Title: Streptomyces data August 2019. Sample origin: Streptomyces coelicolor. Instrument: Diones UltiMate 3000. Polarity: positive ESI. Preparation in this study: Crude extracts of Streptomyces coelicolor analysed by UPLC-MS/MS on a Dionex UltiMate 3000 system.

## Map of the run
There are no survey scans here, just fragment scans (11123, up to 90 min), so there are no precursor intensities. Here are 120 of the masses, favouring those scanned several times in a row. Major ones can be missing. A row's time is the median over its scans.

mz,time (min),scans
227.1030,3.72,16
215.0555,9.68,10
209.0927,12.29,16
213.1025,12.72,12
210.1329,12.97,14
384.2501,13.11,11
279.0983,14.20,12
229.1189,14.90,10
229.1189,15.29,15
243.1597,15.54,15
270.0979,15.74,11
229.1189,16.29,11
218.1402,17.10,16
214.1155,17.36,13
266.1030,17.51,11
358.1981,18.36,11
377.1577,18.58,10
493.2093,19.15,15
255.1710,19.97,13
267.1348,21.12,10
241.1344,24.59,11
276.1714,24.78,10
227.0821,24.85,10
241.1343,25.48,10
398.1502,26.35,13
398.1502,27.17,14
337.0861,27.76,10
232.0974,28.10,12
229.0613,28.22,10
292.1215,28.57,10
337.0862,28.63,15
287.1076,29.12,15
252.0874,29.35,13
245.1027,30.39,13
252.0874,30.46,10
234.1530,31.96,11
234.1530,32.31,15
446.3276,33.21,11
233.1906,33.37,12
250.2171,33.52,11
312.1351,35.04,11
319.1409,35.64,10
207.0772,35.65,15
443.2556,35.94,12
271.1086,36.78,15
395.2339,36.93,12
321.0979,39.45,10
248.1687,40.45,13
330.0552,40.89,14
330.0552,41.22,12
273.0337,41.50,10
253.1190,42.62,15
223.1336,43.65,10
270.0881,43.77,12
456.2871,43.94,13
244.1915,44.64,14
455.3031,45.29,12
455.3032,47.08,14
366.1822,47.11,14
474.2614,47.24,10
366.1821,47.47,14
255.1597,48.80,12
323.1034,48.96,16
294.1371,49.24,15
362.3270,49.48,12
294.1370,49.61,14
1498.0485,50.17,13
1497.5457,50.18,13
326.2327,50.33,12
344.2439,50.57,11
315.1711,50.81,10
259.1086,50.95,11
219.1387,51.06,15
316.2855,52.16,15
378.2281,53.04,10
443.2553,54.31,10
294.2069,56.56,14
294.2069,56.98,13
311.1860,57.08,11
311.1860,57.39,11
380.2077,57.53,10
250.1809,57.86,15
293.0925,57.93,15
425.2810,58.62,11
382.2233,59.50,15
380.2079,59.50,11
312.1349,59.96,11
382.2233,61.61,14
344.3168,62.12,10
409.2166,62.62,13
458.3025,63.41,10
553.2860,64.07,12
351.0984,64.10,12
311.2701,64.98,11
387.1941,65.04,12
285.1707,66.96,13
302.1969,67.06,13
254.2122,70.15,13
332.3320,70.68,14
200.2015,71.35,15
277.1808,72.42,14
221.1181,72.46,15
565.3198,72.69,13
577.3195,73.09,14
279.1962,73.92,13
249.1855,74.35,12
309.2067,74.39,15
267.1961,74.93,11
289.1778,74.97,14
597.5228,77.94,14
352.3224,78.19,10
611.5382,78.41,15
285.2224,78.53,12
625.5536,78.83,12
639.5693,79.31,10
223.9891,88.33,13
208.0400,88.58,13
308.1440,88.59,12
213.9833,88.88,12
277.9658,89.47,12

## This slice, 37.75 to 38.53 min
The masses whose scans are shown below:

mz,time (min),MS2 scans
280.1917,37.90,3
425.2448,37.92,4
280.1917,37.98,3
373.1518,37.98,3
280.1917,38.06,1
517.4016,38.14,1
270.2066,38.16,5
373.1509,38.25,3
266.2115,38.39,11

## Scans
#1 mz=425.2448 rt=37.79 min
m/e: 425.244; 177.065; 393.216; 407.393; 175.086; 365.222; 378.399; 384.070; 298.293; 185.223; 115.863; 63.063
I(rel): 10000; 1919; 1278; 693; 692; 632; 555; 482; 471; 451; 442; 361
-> Composition C25H33N2O4+; not identified further. A better scan would help confirm this.

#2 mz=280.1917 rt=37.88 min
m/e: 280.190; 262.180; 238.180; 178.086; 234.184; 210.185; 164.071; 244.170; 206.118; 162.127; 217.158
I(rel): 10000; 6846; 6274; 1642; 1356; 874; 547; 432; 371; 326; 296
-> C16H26NO3+; most likely C16H25NO3 as [M+H]+. No structure assigned. (p = 0.94).
Assigned peaks: 162.127 = C11H16N+; 164.071 = C9H10NO2+; 178.086 = C10H12NO2+; 206.118 = C12H16NO2+ (loss of C4H10O); 210.185 = C13H24NO+ (loss of C3H2O2); 238.180 = C14H24NO2+ (loss of C2H2O); 244.170 = C16H22NO+ (loss of 2 H2O); 262.180 = C16H24NO2+ (loss of H2O); 280.190 = C16H26NO3+ (precursor)

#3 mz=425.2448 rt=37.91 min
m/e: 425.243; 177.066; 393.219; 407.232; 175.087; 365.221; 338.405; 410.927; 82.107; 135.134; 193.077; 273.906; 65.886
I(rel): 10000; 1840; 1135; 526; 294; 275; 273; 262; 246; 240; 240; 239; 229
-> Composition C25H33N2O4+; not identified further. (p = 1.00).
Assigned peaks: 175.087 = C10H11N2O+; 177.066 = C9H9N2O2+; 193.077 = C13H9N2+; 393.219 = C24H29N2O3+ (loss of CH4O); 407.232 = C25H31N2O3+ (loss of H2O); 425.243 = C25H33N2O4+ (precursor)

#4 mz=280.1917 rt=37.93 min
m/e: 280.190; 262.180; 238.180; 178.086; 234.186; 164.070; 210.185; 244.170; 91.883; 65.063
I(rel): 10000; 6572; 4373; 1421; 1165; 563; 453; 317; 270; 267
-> C16H26NO3+; most likely C16H25NO3 as [M+H]+. No structure assigned. (p = 0.94).
Assigned peaks: 164.070 = C9H10NO2+; 178.086 = C10H12NO2+; 210.185 = C13H24NO+ (loss of C3H2O2); 234.186 = C15H24NO+ (loss of CH2O2); 238.180 = C14H24NO2+ (loss of C2H2O); 244.170 = C16H22NO+ (loss of 2 H2O); 262.180 = C16H24NO2+ (loss of H2O); 280.190 = C16H26NO3+ (precursor)

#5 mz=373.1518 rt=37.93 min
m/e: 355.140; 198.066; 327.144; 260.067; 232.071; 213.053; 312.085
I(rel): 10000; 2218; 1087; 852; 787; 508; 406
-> C18H21N4O5+; most likely C18H20N4O5 as [M+H]+. No structure assigned. (p = 0.94).
Assigned peaks: 198.066 = C11H8N3O+; 232.071 = C11H10N3O3+; 260.067 = C12H10N3O4+; 355.140 = C18H19N4O4+ (loss of H2O)

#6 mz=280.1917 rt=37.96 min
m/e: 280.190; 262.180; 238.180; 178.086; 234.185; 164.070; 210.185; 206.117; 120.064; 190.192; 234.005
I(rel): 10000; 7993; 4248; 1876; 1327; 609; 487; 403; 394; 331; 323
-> C16H26NO3+; most likely C16H25NO3 as [M+H]+. No structure assigned. (p = 0.92).
Assigned peaks: 178.086 = C10H12NO2+; 206.117 = C12H16NO2+ (loss of C4H10O); 210.185 = C13H24NO+ (loss of C3H2O2); 234.185 = C15H24NO+ (loss of CH2O2); 238.180 = C14H24NO2+ (loss of C2H2O); 262.180 = C16H24NO2+ (loss of H2O); 280.190 = C16H26NO3+ (precursor)

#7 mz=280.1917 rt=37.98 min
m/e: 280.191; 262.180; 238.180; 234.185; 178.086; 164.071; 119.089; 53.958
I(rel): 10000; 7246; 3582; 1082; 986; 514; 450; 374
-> C16H26NO3+; most likely C16H25NO3 as [M+H]+. No structure assigned. (p = 0.93).
Assigned peaks: 164.071 = C9H10NO2+; 178.086 = C10H12NO2+; 234.185 = C15H24NO+ (loss of CH2O2); 238.180 = C14H24NO2+ (loss of C2H2O); 262.180 = C16H24NO2+ (loss of H2O); 280.191 = C16H26NO3+ (precursor)

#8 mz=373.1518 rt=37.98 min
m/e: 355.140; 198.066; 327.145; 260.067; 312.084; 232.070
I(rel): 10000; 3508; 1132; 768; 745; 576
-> C18H21N4O5+; most likely C18H20N4O5 as [M+H]+. No structure assigned. (p = 0.94). Class: Carboxylic acids and derivatives.
Assigned peaks: 198.066 = C11H8N3O+; 260.067 = C12H10N3O4+; 355.140 = C18H19N4O4+ (loss of H2O)

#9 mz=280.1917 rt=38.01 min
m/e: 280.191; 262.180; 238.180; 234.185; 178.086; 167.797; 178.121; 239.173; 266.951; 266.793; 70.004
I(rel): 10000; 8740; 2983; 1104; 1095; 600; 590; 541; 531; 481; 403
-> Composition C16H26NO3+; not identified further. (p = 0.99).
Assigned peaks: 178.086 = C10H12NO2+; 234.185 = C15H24NO+ (loss of CH2O2); 238.180 = C14H24NO2+ (loss of C2H2O); 262.180 = C16H24NO2+ (loss of H2O); 280.191 = C16H26NO3+ (precursor)

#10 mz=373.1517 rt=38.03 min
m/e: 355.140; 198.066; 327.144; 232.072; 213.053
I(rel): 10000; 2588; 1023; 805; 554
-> C18H21N4O5+; most likely C18H20N4O5 as [M+H]+. No structure assigned. (p = 0.94).
Assigned peaks: 198.066 = C11H8N3O+; 232.072 = C11H10N3O3+; 355.140 = C18H19N4O4+ (loss of H2O)

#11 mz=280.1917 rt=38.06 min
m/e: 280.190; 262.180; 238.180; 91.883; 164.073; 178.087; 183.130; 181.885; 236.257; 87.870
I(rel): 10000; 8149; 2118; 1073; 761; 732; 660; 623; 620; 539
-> Composition C16H26NO3+; not identified further. (p = 0.98).
Assigned peaks: 178.087 = C10H12NO2+; 238.180 = C14H24NO2+ (loss of C2H2O); 262.180 = C16H24NO2+ (loss of H2O); 280.190 = C16H26NO3+ (precursor)
Chance of each structure for C16H25NO3 [M+H]+: CC1CC(O)C23CCCN4CCCC42C(=O)CC3C1O 14%; 2-octyl-4,5,6,7-tetrahydro-4,7-epoxyisoindole-1,3-diol, CCCCCCCCn1c(O)c2c(c1O)C1CCC2O1 7%; CC1CC(O)C2(CCCN3CCCC32)C2CC(=O)OC12 5%; 3-acetyl-5-heptyl-1-hydroxy-2,6-dimethylpyridin-4-one, CCCCCCCc1c(C)n(O)c(C)c(C(C)=O)c1=O 3%; not listed 71%

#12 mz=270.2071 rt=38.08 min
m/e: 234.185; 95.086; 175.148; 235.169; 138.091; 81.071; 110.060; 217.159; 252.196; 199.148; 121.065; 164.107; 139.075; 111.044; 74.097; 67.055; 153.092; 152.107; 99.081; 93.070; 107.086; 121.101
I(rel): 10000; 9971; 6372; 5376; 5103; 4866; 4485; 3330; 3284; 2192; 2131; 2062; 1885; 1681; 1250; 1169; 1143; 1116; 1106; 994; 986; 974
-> C15H28NO3+; most likely C15H27NO3 as [M+H]+. No structure assigned. (p = 0.82).
Assigned peaks: 67.055 = C5H7+; 74.097 = C4H12N+; 81.071 = C6H9+; 93.070 = C7H9+; 95.086 = C7H11+; 99.081 = C6H11O+; 107.086 = C8H11+; 110.060 = C6H8NO+; 111.044 = C6H7O2+; 121.065 = C8H9O+; 121.101 = C9H13+; 138.091 = C8H12NO+; 139.075 = C8H11O2+; 152.107 = C9H14NO+; 153.092 = C9H13O2+; 175.148 = C13H19+; 199.148 = C15H19+; 217.159 = C15H21O+ (loss of 2 H2O + NH3); 234.185 = C15H24NO+ (loss of 2 H2O); 235.169 = C15H23O2+ (loss of H2O + NH3); 252.196 = C15H26NO2+ (loss of H2O)

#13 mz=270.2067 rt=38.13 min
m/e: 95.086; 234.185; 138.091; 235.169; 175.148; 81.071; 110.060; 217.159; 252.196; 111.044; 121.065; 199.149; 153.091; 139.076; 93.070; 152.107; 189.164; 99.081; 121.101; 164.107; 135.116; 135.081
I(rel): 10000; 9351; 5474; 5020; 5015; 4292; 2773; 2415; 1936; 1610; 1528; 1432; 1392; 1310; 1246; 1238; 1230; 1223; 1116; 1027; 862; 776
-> C15H28NO3+; most likely C15H27NO3 as [M+H]+. No structure assigned. (p = 0.82).
Assigned peaks: 81.071 = C6H9+; 93.070 = C7H9+; 95.086 = C7H11+; 99.081 = C6H11O+; 110.060 = C6H8NO+; 111.044 = C6H7O2+; 121.065 = C8H9O+; 121.101 = C9H13+; 135.081 = C9H11O+; 138.091 = C8H12NO+; 139.076 = C8H11O2+; 152.107 = C9H14NO+; 153.091 = C9H13O2+; 175.148 = C13H19+; 189.164 = C14H21+; 199.149 = C15H19+; 217.159 = C15H21O+ (loss of 2 H2O + NH3); 234.185 = C15H24NO+ (loss of 2 H2O); 235.169 = C15H23O2+ (loss of H2O + NH3); 252.196 = C15H26NO2+ (loss of H2O)

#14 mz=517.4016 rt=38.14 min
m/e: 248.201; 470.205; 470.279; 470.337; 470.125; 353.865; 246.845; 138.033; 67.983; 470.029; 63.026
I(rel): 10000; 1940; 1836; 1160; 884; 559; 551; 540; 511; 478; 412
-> Tentative composition C31H53N2O4+. (p = 0.51).
Assigned peaks: 248.201 = C16H26NO+

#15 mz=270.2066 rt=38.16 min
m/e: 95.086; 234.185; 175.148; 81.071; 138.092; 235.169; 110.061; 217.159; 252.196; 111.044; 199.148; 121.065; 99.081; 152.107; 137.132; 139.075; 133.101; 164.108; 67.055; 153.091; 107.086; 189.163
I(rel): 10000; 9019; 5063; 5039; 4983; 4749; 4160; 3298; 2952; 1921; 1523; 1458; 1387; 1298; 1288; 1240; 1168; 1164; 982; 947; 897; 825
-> C15H28NO3+; most likely C15H27NO3 as [M+H]+. No structure assigned. (p = 0.82).
Assigned peaks: 67.055 = C5H7+; 81.071 = C6H9+; 95.086 = C7H11+; 99.081 = C6H11O+; 107.086 = C8H11+; 110.061 = C6H8NO+; 111.044 = C6H7O2+; 121.065 = C8H9O+; 133.101 = C10H13+; 137.132 = C10H17+; 138.092 = C8H12NO+; 139.075 = C8H11O2+; 152.107 = C9H14NO+; 153.091 = C9H13O2+; 175.148 = C13H19+; 189.163 = C14H21+; 199.148 = C15H19+; 217.159 = C15H21O+ (loss of 2 H2O + NH3); 234.185 = C15H24NO+ (loss of 2 H2O); 235.169 = C15H23O2+ (loss of H2O + NH3); 252.196 = C15H26NO2+ (loss of H2O)

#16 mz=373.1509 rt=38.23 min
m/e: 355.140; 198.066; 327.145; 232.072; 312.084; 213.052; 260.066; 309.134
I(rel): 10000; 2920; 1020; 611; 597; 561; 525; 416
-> C18H21N4O5+; most likely C18H20N4O5 as [M+H]+. No structure assigned. (p = 0.94).
Assigned peaks: 198.066 = C11H8N3O+; 232.072 = C11H10N3O3+; 260.066 = C12H10N3O4+; 309.134 = C17H17N4O2+ (loss of CH2O2 + H2O); 327.145 = C17H19N4O3+ (loss of CH2O2); 355.140 = C18H19N4O4+ (loss of H2O)

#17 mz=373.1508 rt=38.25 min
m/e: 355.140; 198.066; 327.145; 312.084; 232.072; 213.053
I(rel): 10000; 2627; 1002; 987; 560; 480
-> C18H21N4O5+; most likely C18H20N4O5 as [M+H]+. No structure assigned. (p = 0.94). Class: Carboxylic acids and derivatives.
Assigned peaks: 198.066 = C11H8N3O+; 232.072 = C11H10N3O3+; 327.145 = C17H19N4O3+ (loss of CH2O2); 355.140 = C18H19N4O4+ (loss of H2O)

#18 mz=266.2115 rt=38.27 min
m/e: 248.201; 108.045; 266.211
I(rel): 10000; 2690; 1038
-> C16H28NO2+; most likely C16H27NO2 as [M+H]+. No structure assigned. (p = 0.77).
Assigned peaks: 108.045 = C6H6NO+; 248.201 = C16H26NO+ (loss of H2O); 266.211 = C16H28NO2+ (precursor)

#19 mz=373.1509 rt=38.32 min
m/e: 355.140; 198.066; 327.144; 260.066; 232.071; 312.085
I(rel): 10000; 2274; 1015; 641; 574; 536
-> C18H21N4O5+; most likely C18H20N4O5 as [M+H]+. No structure assigned. (p = 0.94).
Assigned peaks: 198.066 = C11H8N3O+; 232.071 = C11H10N3O3+; 355.140 = C18H19N4O4+ (loss of H2O)

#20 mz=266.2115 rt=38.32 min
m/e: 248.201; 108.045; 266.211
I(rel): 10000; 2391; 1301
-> C16H28NO2+; most likely C16H27NO2 as [M+H]+. No structure assigned. (p = 0.77).
Assigned peaks: 108.045 = C6H6NO+; 248.201 = C16H26NO+ (loss of H2O); 266.211 = C16H28NO2+ (precursor)

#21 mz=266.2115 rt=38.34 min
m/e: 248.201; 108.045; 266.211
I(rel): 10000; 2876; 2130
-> C16H28NO2+; most likely C16H27NO2 as [M+H]+. No structure assigned. (p = 0.78).
Assigned peaks: 108.045 = C6H6NO+; 248.201 = C16H26NO+ (loss of H2O); 266.211 = C16H28NO2+ (precursor)

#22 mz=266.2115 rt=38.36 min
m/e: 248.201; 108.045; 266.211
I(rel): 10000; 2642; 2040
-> C16H28NO2+; most likely C16H27NO2 as [M+H]+. No structure assigned. (p = 0.78).
Assigned peaks: 108.045 = C6H6NO+; 248.201 = C16H26NO+ (loss of H2O); 266.211 = C16H28NO2+ (precursor)

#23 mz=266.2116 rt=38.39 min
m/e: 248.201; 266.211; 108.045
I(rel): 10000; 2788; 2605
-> C16H28NO2+; most likely C16H27NO2 as [M+H]+. No structure assigned. (p = 0.77).
Assigned peaks: 108.045 = C6H6NO+; 248.201 = C16H26NO+ (loss of H2O); 266.211 = C16H28NO2+ (precursor)

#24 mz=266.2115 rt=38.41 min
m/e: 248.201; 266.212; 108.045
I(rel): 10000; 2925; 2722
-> C16H28NO2+; most likely C16H27NO2 as [M+H]+. No structure assigned. (p = 0.78).
Assigned peaks: 108.045 = C6H6NO+; 248.201 = C16H26NO+ (loss of H2O); 266.212 = C16H28NO2+ (precursor)

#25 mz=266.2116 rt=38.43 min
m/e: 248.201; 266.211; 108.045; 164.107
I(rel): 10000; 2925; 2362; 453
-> C16H28NO2+; most likely C16H27NO2 as [M+H]+. No structure assigned. (p = 0.77).
Assigned peaks: 108.045 = C6H6NO+; 164.107 = C10H14NO+; 248.201 = C16H26NO+ (loss of H2O); 266.211 = C16H28NO2+ (precursor)

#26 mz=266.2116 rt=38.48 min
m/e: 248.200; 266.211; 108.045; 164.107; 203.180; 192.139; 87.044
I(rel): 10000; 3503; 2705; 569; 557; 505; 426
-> C16H28NO2+; most likely C16H27NO2 as [M+H]+. No structure assigned. (p = 0.77).
Assigned peaks: 87.044 = C4H7O2+; 108.045 = C6H6NO+; 164.107 = C10H14NO+; 192.139 = C12H18NO+ (loss of C4H10O); 203.180 = C15H23+ (loss of CH5NO2); 248.200 = C16H26NO+ (loss of H2O); 266.211 = C16H28NO2+ (precursor)

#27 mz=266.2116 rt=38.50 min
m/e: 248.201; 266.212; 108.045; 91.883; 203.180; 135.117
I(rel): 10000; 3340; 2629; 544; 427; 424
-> C16H28NO2+; most likely C16H27NO2 as [M+H]+. No structure assigned. (p = 0.77).
Assigned peaks: 108.045 = C6H6NO+; 135.117 = C10H15+; 203.180 = C15H23+ (loss of CH5NO2); 248.201 = C16H26NO+ (loss of H2O); 266.212 = C16H28NO2+ (precursor)

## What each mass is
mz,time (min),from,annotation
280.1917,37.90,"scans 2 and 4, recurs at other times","probably C16H25NO3 [M+H]+ (perhaps background, or a peak's tail)"
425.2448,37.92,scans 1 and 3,probably C25H33N2O4+
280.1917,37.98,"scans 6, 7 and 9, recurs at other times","probably C16H25NO3 [M+H]+ (perhaps background, or a peak's tail)"
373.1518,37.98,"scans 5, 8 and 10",probably C18H20N4O5 [M+H]+
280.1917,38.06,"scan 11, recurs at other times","C16H26NO3+ (perhaps background, or a peak's tail)"
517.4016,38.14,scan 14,tentatively C31H53N2O4+
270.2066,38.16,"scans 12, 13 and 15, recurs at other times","probably C15H27NO3 [M+H]+ (perhaps background, or a peak's tail)"
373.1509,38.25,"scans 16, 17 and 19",probably C18H20N4O5 [M+H]+
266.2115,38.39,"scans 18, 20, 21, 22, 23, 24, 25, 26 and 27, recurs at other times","probably C16H27NO2 [M+H]+ (perhaps background, or a peak's tail)"